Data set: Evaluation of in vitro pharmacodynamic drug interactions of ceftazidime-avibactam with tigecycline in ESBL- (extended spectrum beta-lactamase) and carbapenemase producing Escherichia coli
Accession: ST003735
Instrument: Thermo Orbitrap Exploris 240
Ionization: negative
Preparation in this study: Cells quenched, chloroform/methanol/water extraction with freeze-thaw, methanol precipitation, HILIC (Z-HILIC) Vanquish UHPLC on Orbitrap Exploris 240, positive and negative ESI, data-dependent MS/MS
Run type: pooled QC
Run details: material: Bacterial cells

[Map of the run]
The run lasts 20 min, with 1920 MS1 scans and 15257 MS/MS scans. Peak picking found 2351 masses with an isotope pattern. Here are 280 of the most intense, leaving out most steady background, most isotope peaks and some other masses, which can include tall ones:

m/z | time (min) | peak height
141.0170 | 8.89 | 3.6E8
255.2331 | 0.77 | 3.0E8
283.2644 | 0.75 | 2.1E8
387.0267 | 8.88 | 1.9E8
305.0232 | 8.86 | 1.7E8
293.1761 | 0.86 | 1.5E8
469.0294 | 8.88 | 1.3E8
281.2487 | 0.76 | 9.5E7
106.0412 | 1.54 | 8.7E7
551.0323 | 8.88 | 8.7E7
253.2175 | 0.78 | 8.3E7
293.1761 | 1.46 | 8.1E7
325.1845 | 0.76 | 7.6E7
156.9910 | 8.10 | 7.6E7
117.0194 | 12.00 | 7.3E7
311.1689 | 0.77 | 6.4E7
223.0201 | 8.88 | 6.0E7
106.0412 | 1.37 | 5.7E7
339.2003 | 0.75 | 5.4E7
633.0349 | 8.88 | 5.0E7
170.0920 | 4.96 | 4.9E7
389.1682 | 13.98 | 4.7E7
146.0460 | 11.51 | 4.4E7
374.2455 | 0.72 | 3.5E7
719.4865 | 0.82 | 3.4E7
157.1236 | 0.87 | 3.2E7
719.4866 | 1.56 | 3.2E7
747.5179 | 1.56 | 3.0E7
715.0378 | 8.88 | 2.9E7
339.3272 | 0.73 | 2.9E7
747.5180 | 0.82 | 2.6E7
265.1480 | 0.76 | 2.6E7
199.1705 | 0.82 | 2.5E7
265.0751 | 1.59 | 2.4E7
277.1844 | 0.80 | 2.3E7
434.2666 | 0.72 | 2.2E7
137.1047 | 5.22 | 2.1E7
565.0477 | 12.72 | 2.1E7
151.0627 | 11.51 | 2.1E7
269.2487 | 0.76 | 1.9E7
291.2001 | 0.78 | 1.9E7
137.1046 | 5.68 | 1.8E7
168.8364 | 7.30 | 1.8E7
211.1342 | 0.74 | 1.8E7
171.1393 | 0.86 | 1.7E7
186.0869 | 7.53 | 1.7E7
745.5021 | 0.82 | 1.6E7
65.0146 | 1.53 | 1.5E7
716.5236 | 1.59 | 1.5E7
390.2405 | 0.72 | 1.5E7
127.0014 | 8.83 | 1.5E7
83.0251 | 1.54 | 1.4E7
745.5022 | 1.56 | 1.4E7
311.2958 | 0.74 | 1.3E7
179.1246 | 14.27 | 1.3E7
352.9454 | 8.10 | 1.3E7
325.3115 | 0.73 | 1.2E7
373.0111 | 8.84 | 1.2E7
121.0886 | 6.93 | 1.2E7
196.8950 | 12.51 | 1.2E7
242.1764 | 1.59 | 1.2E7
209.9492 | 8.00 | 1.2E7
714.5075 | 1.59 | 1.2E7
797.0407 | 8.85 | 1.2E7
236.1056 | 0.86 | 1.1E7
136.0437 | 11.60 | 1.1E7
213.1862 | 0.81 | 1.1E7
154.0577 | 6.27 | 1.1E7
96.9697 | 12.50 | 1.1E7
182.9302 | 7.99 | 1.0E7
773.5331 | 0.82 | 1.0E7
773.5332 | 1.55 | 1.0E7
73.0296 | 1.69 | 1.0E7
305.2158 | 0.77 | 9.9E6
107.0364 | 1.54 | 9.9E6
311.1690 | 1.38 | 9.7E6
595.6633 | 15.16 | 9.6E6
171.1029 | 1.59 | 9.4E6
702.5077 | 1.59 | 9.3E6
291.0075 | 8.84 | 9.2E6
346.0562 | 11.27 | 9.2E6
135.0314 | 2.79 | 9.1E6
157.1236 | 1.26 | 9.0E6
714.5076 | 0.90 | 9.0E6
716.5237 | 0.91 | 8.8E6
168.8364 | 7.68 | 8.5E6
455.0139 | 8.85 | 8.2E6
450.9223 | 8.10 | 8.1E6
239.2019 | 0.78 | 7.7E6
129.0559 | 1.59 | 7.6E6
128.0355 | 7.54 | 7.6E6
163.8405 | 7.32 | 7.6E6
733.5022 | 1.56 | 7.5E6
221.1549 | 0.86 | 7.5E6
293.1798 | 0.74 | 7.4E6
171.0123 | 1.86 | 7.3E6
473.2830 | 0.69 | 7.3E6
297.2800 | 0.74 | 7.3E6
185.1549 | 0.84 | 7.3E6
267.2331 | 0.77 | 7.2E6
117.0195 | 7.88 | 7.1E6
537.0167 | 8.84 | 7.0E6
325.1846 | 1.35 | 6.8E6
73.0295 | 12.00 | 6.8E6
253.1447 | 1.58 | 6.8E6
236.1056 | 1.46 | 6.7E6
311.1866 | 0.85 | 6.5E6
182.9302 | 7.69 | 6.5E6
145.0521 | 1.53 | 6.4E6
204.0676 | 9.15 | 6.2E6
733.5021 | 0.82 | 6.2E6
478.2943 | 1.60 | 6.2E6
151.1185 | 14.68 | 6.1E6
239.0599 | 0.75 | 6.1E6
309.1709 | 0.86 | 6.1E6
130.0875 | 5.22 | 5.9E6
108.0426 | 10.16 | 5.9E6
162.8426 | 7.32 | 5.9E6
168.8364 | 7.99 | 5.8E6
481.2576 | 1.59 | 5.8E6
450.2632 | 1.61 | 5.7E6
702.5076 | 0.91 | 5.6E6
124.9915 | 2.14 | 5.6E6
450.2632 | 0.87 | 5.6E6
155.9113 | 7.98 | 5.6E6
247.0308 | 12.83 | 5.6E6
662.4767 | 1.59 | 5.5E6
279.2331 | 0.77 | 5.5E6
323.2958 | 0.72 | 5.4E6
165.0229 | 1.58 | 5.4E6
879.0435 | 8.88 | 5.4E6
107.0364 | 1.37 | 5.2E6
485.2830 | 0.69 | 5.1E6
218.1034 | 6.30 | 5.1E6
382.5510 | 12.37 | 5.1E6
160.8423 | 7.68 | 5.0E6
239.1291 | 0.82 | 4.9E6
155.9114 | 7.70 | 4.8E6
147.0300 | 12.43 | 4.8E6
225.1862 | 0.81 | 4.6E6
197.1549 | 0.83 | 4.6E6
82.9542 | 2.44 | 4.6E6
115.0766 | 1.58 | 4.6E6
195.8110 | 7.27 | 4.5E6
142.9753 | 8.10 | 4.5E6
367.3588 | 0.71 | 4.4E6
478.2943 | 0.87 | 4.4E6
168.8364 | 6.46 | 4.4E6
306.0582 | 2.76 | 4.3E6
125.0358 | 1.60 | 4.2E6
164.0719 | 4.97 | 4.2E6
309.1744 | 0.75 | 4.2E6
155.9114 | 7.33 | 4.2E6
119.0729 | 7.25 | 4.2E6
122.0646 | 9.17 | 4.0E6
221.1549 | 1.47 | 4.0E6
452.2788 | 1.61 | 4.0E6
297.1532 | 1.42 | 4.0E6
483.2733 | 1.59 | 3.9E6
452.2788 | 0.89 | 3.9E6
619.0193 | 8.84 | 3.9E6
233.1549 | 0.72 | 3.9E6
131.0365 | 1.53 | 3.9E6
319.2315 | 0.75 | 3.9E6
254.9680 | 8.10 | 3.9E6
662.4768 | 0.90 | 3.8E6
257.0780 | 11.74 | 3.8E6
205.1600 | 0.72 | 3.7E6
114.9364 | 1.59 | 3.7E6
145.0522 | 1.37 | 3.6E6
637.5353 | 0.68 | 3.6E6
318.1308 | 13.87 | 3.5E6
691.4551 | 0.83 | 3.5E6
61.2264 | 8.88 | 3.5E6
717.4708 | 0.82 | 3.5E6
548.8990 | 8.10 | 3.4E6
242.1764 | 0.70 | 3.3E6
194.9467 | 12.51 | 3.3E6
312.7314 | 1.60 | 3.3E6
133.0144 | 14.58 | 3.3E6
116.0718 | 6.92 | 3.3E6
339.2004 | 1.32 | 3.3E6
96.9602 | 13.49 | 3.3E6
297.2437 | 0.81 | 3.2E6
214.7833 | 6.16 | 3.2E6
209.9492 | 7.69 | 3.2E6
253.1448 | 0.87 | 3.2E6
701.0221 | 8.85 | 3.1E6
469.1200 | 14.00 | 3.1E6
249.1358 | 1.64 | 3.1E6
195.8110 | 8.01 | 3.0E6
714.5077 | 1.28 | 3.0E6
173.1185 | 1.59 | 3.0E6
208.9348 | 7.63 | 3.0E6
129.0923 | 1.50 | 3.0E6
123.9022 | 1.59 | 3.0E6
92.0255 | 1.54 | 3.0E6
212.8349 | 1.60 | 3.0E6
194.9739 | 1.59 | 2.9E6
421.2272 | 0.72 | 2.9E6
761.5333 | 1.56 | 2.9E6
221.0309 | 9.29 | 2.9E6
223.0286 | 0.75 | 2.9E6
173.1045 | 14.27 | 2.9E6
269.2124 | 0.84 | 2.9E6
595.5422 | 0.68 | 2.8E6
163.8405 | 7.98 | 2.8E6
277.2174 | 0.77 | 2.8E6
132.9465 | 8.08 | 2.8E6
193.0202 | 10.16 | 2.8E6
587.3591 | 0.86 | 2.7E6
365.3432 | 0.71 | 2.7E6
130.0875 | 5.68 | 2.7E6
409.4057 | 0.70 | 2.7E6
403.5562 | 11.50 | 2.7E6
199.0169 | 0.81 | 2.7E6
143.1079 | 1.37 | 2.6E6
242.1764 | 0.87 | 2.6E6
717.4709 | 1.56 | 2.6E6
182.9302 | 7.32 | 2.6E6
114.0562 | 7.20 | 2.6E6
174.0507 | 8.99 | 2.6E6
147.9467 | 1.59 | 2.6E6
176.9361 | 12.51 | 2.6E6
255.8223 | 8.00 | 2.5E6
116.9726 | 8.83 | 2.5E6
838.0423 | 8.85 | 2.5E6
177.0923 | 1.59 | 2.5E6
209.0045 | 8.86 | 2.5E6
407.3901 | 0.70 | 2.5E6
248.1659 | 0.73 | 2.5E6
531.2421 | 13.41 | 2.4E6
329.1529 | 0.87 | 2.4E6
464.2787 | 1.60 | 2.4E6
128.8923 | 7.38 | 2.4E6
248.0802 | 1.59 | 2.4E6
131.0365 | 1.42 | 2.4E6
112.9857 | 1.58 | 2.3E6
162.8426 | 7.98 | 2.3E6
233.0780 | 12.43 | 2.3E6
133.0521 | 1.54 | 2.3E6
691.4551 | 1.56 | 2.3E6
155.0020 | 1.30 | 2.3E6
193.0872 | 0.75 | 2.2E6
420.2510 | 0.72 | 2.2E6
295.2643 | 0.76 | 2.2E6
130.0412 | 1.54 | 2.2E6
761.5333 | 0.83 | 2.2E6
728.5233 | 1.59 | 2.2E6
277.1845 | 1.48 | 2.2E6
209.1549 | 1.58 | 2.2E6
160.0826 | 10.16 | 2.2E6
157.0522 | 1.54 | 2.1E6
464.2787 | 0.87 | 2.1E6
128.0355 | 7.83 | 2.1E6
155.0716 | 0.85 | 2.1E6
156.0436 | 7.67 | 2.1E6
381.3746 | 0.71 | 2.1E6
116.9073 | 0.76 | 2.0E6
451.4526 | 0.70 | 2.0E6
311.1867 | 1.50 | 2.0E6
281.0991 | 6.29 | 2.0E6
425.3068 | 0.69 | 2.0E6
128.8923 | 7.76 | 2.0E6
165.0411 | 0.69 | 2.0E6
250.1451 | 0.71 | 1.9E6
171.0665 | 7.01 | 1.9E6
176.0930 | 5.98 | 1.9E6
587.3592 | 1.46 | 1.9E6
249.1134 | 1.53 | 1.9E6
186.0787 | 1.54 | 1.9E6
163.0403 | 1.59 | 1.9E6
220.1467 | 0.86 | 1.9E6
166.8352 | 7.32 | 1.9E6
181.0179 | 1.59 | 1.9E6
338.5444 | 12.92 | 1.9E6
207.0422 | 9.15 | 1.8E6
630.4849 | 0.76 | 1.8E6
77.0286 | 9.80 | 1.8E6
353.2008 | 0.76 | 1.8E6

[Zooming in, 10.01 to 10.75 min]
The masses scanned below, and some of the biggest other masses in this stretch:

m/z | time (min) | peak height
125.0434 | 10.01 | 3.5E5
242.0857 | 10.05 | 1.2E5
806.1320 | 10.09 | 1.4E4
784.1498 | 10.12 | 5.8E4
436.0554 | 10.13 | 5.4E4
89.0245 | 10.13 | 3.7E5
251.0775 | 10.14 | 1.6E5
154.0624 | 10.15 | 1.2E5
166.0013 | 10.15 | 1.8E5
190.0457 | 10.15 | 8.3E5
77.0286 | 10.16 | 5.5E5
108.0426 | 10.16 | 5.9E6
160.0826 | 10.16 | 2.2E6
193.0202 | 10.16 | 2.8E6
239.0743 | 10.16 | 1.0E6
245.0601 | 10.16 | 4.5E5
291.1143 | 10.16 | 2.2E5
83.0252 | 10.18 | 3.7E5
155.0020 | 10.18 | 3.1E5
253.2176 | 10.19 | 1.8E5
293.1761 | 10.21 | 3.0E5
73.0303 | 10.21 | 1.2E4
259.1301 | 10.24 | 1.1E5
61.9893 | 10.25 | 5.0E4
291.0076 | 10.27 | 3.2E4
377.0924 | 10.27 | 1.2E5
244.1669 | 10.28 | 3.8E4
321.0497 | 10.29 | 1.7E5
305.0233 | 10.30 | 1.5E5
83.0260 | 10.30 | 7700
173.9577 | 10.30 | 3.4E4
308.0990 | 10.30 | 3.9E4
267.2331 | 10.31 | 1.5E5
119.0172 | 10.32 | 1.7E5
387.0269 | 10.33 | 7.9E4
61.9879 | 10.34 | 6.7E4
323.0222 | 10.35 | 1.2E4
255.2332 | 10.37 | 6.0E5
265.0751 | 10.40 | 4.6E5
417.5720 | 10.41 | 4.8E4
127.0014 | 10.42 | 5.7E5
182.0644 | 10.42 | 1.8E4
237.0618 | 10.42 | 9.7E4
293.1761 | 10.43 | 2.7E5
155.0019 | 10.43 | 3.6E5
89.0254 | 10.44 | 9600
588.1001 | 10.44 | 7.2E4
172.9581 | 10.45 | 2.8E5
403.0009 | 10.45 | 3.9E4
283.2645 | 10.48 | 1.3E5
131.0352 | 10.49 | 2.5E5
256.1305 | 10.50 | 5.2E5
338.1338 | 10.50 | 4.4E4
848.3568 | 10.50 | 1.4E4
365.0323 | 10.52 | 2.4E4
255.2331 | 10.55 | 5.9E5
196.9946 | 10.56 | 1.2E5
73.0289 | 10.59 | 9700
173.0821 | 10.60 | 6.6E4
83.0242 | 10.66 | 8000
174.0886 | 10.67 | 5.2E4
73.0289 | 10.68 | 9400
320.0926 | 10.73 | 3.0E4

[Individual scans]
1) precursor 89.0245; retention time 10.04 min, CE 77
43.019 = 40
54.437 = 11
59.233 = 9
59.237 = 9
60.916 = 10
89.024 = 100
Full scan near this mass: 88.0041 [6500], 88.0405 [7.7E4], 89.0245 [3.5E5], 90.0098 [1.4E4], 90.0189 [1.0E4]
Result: Composition C3H5O3-; not identified further. A better scan would help confirm this.

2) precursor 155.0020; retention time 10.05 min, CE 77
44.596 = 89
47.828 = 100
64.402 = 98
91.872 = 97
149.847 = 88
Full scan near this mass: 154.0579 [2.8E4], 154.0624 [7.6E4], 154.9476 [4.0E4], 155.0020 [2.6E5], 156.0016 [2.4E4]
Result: Best ion formula, uncertain: C3H7O5S-. A better scan would help confirm this. Some main peaks are unassigned, so the spectrum may be mixed.

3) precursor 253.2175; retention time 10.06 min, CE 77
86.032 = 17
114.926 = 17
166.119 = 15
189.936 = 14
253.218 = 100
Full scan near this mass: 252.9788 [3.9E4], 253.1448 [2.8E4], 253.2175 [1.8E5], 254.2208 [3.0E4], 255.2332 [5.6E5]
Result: Composition C16H29O2-; not identified further.

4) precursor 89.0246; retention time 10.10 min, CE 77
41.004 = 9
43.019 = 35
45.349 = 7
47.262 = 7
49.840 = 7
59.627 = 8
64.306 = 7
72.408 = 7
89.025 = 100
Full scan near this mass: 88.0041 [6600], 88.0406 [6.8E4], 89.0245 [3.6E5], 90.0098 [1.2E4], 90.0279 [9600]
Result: Composition C3H5O3-; not identified further.

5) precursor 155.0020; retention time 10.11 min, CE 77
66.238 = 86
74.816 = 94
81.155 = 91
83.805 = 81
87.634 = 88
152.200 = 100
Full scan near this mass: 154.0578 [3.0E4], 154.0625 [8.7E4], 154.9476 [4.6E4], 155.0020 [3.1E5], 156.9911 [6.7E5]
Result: Best ion formula, uncertain: C3H7O5S-. A better scan would help confirm this. Some main peaks are unassigned, so the spectrum may be mixed.

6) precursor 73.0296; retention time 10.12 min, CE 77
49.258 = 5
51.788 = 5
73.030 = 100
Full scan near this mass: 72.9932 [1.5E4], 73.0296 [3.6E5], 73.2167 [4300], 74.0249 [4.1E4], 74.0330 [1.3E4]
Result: Composition C3H5O2-; not identified further. A better scan would help confirm this.

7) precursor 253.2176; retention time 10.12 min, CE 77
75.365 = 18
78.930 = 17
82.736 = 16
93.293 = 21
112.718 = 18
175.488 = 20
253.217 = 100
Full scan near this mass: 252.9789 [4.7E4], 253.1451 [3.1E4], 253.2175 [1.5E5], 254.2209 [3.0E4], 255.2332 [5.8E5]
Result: Composition C16H29O2-; not identified further. A better scan would help confirm this. Some main peaks are unassigned, so the spectrum may be mixed.

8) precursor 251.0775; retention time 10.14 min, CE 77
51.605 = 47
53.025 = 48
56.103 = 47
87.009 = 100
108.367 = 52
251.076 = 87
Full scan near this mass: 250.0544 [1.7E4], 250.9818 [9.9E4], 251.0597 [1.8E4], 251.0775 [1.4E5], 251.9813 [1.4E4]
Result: Composition C9H15O8-; not identified further. A better scan would help confirm this.

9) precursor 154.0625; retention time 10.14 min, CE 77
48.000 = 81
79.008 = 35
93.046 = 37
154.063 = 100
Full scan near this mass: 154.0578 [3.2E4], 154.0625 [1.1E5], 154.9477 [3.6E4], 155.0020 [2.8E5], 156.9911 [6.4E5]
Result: Best ion formula, uncertain: C6H8N3O2-.

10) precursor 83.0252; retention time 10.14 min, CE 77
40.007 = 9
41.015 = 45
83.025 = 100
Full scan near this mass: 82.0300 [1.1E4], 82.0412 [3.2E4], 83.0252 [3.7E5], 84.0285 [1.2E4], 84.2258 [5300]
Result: C3H3N2O-; most likely C3H4N2O as [M-H]-. No structure assigned. Estimated probability 0.98.
Chance of each structure for C3H4N2O [M-H]-: N-cyanoacetamide, CC(=O)NC#N, p=0.45; none of these, p=0.55

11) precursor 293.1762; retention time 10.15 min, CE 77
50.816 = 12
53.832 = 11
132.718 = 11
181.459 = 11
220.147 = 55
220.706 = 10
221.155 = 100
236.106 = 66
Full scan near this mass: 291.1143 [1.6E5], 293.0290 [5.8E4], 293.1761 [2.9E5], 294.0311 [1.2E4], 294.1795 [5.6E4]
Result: C17H25O4-; most likely C17H26O4 as [M-H]-. No structure assigned. Estimated probability 0.98.
Chance of each structure for C17H26O4 [M-H]-: CC(C)(C)C1=CC(O)(CCC(=O)O)C=C(C(C)(C)C)C1=O, p=0.36; CCOC(=O)C1=CC(O)(C(C)(C)C)C(=O)C(C(C)(C)C)=C1, p=0.04; (3,5-ditert-butyl-4-hydroxyphenyl) 3-hydroxypropanoate, CC(C)(C)c1cc(OC(=O)CCO)cc(C(C)(C)C)c1O, p=0.04; none of these, p=0.56
Fragment ions: m/z 236.106 C13H16O4-•; m/z 221.155 C14H21O2- (C3H4O2 lost); m/z 220.147 C14H20O2-•

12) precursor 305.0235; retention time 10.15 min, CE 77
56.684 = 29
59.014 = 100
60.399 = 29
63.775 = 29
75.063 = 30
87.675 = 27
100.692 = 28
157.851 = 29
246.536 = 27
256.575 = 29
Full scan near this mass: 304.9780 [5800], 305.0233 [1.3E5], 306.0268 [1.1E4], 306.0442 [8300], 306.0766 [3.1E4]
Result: Reads as salt cluster ion (C8H12O8Na3-). A better scan would help confirm this. Estimated probability 0.95.

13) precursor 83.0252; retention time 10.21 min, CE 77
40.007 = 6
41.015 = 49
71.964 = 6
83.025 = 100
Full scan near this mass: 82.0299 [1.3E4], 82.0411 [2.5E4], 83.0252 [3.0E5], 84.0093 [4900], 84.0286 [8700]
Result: Composition C3H3N2O-; not identified further. Estimated probability 1.00.
Chance of each structure for C3H4N2O [M-H]-: 1,3-Dihydroimidazol-2-one, O=c1[nH]cc[nH]1, p=0.28; 4H-1,3-oxazol-5-imine, N=C1CN=CO1, p=0.05; Cyanoacetamide, N#CCC(N)=O, p=0.05; none of these, p=0.62

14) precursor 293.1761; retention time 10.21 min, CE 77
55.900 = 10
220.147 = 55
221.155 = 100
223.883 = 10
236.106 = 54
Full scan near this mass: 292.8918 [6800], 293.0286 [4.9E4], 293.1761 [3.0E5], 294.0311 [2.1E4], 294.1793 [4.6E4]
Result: Composition C17H25O4-; not identified further. Estimated probability 1.00. Class: Prenol lipids.
Fragment ions: m/z 236.106 C13H16O4-•; m/z 221.155 C14H21O2- (C3H4O2 lost); m/z 220.147 C14H20O2-•

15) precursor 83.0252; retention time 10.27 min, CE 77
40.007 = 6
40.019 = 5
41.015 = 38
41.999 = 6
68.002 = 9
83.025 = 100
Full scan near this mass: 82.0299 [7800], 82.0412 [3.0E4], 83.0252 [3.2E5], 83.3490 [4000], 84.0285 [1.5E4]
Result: C3H3N2O-; most likely C3H4N2O as [M-H]-. No structure assigned. Estimated probability 0.98.
Chance of each structure for C3H4N2O [M-H]-: N-cyanoacetamide, CC(=O)NC#N, p=0.31; none of these, p=0.69
Fragment ions: m/z 83.025 C3H3N2O- precursor; m/z 68.002 C2N2O-•; m/z 41.999 CNO- (C2H3N lost); m/z 40.019 C2H2N- (HNCO lost)

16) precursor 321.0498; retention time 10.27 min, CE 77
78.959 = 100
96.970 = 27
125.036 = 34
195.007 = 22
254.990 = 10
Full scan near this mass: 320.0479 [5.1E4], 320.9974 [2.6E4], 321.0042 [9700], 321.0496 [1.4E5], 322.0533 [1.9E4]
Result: Composition C10H14N2O8P-; not identified further. Estimated probability 1.00.
Fragment ions: m/z 195.007 C5H8O6P-; m/z 125.036 C5H5N2O2-; m/z 96.970 H2O4P-; m/z 78.959 O3P-

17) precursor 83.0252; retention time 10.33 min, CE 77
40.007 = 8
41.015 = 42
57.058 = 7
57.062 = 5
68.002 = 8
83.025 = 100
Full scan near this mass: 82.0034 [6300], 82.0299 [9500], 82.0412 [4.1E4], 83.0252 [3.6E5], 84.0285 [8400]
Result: C3H3N2O-; most likely C3H4N2O as [M-H]-. No structure assigned. Estimated probability 0.97.
Chance of each structure for C3H4N2O [M-H]-: N-cyanoacetamide, CC(=O)NC#N, p=0.43; none of these, p=0.57
Fragment ions: m/z 83.025 C3H3N2O- precursor; m/z 68.002 C2N2O-•

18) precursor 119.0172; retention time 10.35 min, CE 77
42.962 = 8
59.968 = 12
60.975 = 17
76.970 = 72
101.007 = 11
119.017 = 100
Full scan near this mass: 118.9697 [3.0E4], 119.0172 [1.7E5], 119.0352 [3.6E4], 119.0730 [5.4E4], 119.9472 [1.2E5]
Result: Best ion formula, uncertain: C4H7O2S-. Estimated probability 0.51. Class: Sulfonyls.
Fragment ions: m/z 119.017 C4H7O2S- precursor; m/z 101.007 C4H5OS- (H2O lost); m/z 76.970 CHO2S- (C3H6 lost); m/z 60.975 CHOS- (C3H6O lost)

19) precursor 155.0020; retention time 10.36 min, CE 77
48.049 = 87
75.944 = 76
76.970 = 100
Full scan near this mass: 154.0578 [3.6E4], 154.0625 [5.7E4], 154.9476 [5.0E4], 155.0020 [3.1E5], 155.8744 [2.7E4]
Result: Best ion formula, uncertain: C3H7O5S-.

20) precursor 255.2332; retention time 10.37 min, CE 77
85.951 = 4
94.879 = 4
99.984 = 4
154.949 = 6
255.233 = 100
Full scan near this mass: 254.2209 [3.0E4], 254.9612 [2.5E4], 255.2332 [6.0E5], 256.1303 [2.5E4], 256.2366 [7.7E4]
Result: Composition C16H31O2-; not identified further.

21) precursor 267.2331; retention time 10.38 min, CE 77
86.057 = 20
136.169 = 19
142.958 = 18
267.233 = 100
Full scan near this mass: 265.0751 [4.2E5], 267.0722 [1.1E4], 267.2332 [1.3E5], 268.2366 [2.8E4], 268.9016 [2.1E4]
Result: Best ion formula, uncertain: C17H31O2-.

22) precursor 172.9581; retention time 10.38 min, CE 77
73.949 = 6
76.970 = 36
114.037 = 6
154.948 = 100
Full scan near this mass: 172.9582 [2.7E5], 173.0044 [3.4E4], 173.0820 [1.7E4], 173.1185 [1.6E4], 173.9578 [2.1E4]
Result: Composition C2H5O5S2-; not identified further. A better scan would help confirm this. Estimated probability 0.92.
Fragment ions: m/z 154.948 C2H3O4S2- (H2O lost); m/z 76.970 CHO2S- (CH4O3S lost)

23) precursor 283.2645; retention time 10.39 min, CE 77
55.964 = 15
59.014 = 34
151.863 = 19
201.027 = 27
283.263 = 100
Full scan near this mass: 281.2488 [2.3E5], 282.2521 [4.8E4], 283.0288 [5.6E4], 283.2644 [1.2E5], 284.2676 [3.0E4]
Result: C18H35O2-; most likely C18H36O2 as [M-H]-. No structure assigned.

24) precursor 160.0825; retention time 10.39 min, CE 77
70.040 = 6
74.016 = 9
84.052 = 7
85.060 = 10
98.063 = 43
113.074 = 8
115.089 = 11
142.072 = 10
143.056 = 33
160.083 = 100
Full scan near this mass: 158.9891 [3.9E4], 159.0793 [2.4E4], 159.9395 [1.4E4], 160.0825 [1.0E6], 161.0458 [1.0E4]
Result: Mass differences fit NH3 to 143.056, H2O to 142.072. No formula scored well. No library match.

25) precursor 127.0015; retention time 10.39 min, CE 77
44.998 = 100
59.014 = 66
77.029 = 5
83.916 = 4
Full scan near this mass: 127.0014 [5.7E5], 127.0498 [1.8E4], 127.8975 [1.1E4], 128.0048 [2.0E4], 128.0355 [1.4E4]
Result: Reads as salt cluster ion (C3H4O4Na-). Estimated probability 0.96.

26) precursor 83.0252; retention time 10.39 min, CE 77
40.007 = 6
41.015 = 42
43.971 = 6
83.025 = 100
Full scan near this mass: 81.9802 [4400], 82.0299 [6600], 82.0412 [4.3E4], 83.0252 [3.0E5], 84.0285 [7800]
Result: Composition C3H3N2O-; not identified further. Estimated probability 1.00.
Chance of each structure for C3H4N2O [M-H]-: 1,3-Dihydroimidazol-2-one, O=c1[nH]cc[nH]1, p=0.28; Cyanoacetamide, N#CCC(N)=O, p=0.05; 4H-1,3-oxazol-5-imine, N=C1CN=CO1, p=0.04; none of these, p=0.63

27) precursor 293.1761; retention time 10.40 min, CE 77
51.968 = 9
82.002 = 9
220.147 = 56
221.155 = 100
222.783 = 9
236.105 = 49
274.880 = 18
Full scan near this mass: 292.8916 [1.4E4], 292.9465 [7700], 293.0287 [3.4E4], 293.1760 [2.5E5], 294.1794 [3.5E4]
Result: Tentative formulas, best first: C17H25O4-, score 0.85. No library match.

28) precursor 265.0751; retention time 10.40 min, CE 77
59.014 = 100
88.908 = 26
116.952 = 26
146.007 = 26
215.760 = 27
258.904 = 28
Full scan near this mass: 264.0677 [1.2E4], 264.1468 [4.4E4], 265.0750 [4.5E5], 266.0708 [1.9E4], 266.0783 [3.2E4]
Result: Best ion formula, uncertain: C10H17O6S-. A better scan would help confirm this. Some main peaks are unassigned, so the spectrum may be mixed.

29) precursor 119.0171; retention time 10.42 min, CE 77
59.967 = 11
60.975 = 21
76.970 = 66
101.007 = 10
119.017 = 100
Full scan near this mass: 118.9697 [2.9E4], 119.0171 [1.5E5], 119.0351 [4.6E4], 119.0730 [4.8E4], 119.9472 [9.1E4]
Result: Best ion formula, uncertain: C4H7O2S-. Estimated probability 0.51. Class: Sulfonyls.
Fragment ions: m/z 119.017 C4H7O2S- precursor; m/z 101.007 C4H5OS- (H2O lost); m/z 76.970 CHO2S- (C3H6 lost); m/z 60.975 CHOS- (C3H6O lost)

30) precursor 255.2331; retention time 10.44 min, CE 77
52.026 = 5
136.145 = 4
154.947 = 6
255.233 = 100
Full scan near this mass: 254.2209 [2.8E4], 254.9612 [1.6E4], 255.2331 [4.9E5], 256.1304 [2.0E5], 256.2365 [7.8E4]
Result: Composition C16H31O2-; not identified further.

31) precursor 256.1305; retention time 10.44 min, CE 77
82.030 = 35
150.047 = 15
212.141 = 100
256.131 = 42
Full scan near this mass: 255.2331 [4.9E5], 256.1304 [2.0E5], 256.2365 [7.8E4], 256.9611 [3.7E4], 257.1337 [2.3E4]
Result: C11H18N3O4-; most likely C11H19N3O4 as [M-H]-. No structure assigned. Estimated probability 0.89.
Chance of each structure for C11H19N3O4 [M-H]-: PyroGlu-Lys, NCCCCC(NC(=O)C1CCC(=O)N1)C(=O)O, p=0.13; none of these, p=0.87
Fragment ions: m/z 256.131 C11H18N3O4- precursor; m/z 212.141 C10H18N3O2- (CO2 lost); m/z 82.030 C4H4NO-

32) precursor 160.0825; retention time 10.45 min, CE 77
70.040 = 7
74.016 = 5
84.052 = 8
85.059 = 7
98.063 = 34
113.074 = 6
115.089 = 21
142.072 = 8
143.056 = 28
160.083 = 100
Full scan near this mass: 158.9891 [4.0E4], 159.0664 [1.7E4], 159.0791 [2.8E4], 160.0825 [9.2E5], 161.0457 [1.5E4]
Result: Mass differences fit NH3 to 143.056, H2O to 142.072. No formula scored well. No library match.

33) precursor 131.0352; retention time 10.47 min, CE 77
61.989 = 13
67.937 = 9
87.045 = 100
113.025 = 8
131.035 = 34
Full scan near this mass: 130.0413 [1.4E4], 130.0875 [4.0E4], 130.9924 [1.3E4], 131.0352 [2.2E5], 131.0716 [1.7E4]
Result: Composition C5H7O4-; not identified further. Estimated probability 1.00. Class: Fatty Acyls.
Fragment ions: m/z 131.035 C5H7O4- precursor; m/z 113.025 C5H5O3- (H2O lost); m/z 87.045 C4H7O2- (CO2 lost)

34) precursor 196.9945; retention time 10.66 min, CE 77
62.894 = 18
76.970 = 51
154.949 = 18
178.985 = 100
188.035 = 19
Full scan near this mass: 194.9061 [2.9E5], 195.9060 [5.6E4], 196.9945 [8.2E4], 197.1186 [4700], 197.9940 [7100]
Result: Best ion formula, uncertain: C5H9O4S2-. A better scan would help confirm this. Estimated probability 0.88.
Chance of each structure for C4H8O2S2 [M+HCOO]-: 1,2-dithiane-4,5-diol, OC1CSSCC1O, p=0.20; none of these, p=0.80
Fragment ions: m/z 178.985 C5H7O3S2- (H2O lost); m/z 154.949 C2H3O4S2- (C3H6 lost); m/z 76.970 CHO2S-

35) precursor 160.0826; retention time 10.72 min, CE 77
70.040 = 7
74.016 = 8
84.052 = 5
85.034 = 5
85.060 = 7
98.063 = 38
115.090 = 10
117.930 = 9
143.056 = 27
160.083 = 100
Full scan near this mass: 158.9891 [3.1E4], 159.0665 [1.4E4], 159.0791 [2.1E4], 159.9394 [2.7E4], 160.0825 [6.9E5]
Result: Mass differences fit NH3 to 143.056. No formula scored well. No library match.

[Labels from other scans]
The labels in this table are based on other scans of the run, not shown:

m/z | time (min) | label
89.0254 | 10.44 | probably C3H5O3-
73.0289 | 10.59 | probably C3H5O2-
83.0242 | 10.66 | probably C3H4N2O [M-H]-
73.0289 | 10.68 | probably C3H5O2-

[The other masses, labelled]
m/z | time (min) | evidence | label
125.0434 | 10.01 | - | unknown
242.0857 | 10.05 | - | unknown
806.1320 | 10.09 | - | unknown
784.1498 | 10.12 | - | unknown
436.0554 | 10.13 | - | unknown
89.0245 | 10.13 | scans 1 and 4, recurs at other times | probably C3H5O3- (perhaps background, or a peak's tail)
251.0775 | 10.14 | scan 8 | probably C9H15O8-
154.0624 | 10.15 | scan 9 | tentatively C6H8N3O2-
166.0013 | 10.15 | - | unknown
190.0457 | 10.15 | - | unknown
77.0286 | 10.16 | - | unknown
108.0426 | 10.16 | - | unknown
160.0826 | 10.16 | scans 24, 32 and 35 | unknown
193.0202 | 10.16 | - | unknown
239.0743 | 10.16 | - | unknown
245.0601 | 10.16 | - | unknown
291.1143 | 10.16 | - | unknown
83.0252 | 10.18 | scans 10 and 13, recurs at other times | probably C3H4N2O [M-H]- (perhaps background, or a peak's tail)
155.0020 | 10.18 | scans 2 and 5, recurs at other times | tentatively C3H7O5S- (the spectrum may be mixed) (perhaps background, or a peak's tail)
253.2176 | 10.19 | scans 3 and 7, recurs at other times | probably C16H29O2- (perhaps background, or a peak's tail)
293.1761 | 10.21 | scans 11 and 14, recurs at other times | probably C17H26O4 [M-H]- (perhaps background, or a peak's tail)
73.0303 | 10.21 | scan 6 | probably C3H5O2-
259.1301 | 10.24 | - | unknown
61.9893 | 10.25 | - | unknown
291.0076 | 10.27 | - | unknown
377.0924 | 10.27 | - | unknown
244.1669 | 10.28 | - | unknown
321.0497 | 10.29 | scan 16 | C10H14N2O8P-
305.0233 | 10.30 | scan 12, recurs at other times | probably a salt cluster ion (perhaps background, or a peak's tail)
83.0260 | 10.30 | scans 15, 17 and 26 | probably C3H4N2O [M-H]-
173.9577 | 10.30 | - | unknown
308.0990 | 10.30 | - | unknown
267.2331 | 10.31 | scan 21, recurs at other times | tentatively C17H31O2- (perhaps background, or a peak's tail)
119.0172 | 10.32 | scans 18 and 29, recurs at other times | tentatively C4H7O2S- (perhaps background, or a peak's tail)
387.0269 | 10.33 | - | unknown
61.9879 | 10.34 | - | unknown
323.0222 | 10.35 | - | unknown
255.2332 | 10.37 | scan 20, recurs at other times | probably C16H31O2- (perhaps background, or a peak's tail)
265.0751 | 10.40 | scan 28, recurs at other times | tentatively C10H17O6S- (the spectrum may be mixed) (perhaps background, or a peak's tail)
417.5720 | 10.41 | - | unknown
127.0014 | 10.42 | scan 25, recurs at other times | probably a salt cluster ion (perhaps background, or a peak's tail)
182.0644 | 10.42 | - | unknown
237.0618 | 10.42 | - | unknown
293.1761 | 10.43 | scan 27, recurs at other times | unknown (perhaps background, or a peak's tail)
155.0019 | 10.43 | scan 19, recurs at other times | tentatively C3H7O5S- (perhaps background, or a peak's tail)
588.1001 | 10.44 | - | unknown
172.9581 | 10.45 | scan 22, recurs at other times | probably C2H5O5S2- (perhaps background, or a peak's tail)
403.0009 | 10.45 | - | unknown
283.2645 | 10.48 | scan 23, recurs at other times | probably C18H36O2 [M-H]- (perhaps background, or a peak's tail)
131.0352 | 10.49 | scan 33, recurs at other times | C5H7O4- (perhaps background, or a peak's tail)
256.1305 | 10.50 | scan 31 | probably C11H19N3O4 [M-H]-
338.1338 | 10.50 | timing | probably [M-H+CH3COONa]- of the molecule that gives 256.1305 (C11H19N3O4)
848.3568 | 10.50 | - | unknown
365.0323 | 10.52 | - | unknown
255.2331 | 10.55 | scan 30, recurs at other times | probably C16H31O2- (perhaps background, or a peak's tail)
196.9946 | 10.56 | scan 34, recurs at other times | tentatively C5H9O4S2- (perhaps background, or a peak's tail)
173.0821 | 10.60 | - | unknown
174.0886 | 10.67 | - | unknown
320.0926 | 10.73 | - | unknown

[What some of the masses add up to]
- At 10.50 min, 2 masses probably come from one molecule, C11H19N3O4: 256.1305 [M-H]- and 338.1338 [M-H+CH3COONa]-.